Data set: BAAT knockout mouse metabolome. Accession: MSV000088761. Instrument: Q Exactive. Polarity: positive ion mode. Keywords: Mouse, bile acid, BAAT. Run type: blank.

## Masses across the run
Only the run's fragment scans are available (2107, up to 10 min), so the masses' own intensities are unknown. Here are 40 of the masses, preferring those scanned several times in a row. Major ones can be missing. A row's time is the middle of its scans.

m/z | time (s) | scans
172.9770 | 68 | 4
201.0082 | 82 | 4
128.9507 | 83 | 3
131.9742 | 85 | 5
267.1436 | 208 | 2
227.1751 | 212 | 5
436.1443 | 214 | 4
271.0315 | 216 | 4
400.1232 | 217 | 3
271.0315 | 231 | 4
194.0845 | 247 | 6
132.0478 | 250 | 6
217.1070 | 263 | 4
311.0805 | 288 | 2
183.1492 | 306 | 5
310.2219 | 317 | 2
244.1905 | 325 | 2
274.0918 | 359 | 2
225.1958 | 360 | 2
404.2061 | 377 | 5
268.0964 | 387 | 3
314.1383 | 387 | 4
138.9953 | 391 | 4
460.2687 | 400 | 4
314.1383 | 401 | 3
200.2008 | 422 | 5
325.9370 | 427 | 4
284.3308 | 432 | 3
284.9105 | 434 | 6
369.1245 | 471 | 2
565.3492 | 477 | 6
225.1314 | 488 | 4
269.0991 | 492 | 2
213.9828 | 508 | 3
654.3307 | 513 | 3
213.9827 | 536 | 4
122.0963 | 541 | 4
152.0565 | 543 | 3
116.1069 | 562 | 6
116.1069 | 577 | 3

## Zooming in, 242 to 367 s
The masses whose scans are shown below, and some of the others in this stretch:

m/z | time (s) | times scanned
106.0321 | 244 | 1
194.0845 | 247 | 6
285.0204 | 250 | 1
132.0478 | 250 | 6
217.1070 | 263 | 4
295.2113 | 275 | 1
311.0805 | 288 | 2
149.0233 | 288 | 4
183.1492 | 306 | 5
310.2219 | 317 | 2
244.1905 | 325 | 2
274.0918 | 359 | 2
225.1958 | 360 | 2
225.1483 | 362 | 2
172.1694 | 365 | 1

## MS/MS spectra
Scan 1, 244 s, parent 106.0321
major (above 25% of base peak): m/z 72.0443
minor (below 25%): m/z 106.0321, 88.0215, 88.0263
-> Composition C3H8NOS+; not identified further. Possibly formed in the source.

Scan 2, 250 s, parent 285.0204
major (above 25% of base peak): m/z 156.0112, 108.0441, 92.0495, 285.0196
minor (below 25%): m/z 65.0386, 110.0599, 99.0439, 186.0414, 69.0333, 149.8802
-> [M+H]+, C10H9ClN4O2S, Nc1ccc(S(=O)(=O)Nc2ccc(Cl)nn2)cc1, Sulfachloropyridazine [level 2]. (Benzenoids / Benzene and substituted derivatives)

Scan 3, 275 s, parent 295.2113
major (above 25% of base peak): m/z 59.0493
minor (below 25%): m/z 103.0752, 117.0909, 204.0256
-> Ion C14H31O6+, likely [M+H]+ of C14H30O6; structure open. Likely class: Organooxygen compounds.
Possible structures for C14H30O6 [M+H]+ (probability):
  COCCOCCCOCCCOCCOCCOC (in silico): 8%
  CC(O)COCC(C)OCCOC(C)COCC(C)O: 6%
  CC(O)COC(C)COCCOCC(C)OCC(C)O: 5%
  OCCCOCCCOCCCOCCOCCCO (in silico): 3%
  something else: 78%

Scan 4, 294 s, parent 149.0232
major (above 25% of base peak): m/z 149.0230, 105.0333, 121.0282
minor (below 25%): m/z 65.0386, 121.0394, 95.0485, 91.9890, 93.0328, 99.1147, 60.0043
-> Composition C8H5O3+; not identified further.

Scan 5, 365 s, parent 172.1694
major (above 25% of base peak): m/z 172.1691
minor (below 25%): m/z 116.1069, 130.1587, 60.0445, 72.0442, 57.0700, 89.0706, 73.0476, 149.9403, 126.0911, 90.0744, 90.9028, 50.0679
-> Ion C10H22NO+, likely [M+H]+ of C10H21NO; structure open. Likely class: Carboxylic acids and derivatives.
Possible structures for C10H21NO [M+H]+ (probability):
  N,N-Dibutylacetamide, CCCCN(CCCC)C(C)=O: 50%
  something else: 50%

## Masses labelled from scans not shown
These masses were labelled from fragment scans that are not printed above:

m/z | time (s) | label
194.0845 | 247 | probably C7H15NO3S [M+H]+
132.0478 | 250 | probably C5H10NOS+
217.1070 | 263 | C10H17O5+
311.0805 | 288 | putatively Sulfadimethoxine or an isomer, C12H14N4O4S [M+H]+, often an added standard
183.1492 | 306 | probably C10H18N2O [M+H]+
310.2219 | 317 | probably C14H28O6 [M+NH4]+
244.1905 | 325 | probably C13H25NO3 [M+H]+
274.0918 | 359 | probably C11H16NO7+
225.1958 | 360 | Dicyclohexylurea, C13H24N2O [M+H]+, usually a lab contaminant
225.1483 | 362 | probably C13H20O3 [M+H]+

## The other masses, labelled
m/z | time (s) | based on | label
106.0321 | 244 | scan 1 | C3H8NOS+
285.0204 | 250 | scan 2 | putatively Sulfachloropyridazine, C10H9ClN4O2S [M+H]+, often an added standard
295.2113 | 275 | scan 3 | probably C14H30O6 [M+H]+
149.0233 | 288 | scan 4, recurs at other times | C8H5O3+ (perhaps background, or a peak's tail)
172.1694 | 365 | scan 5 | probably C10H21NO [M+H]+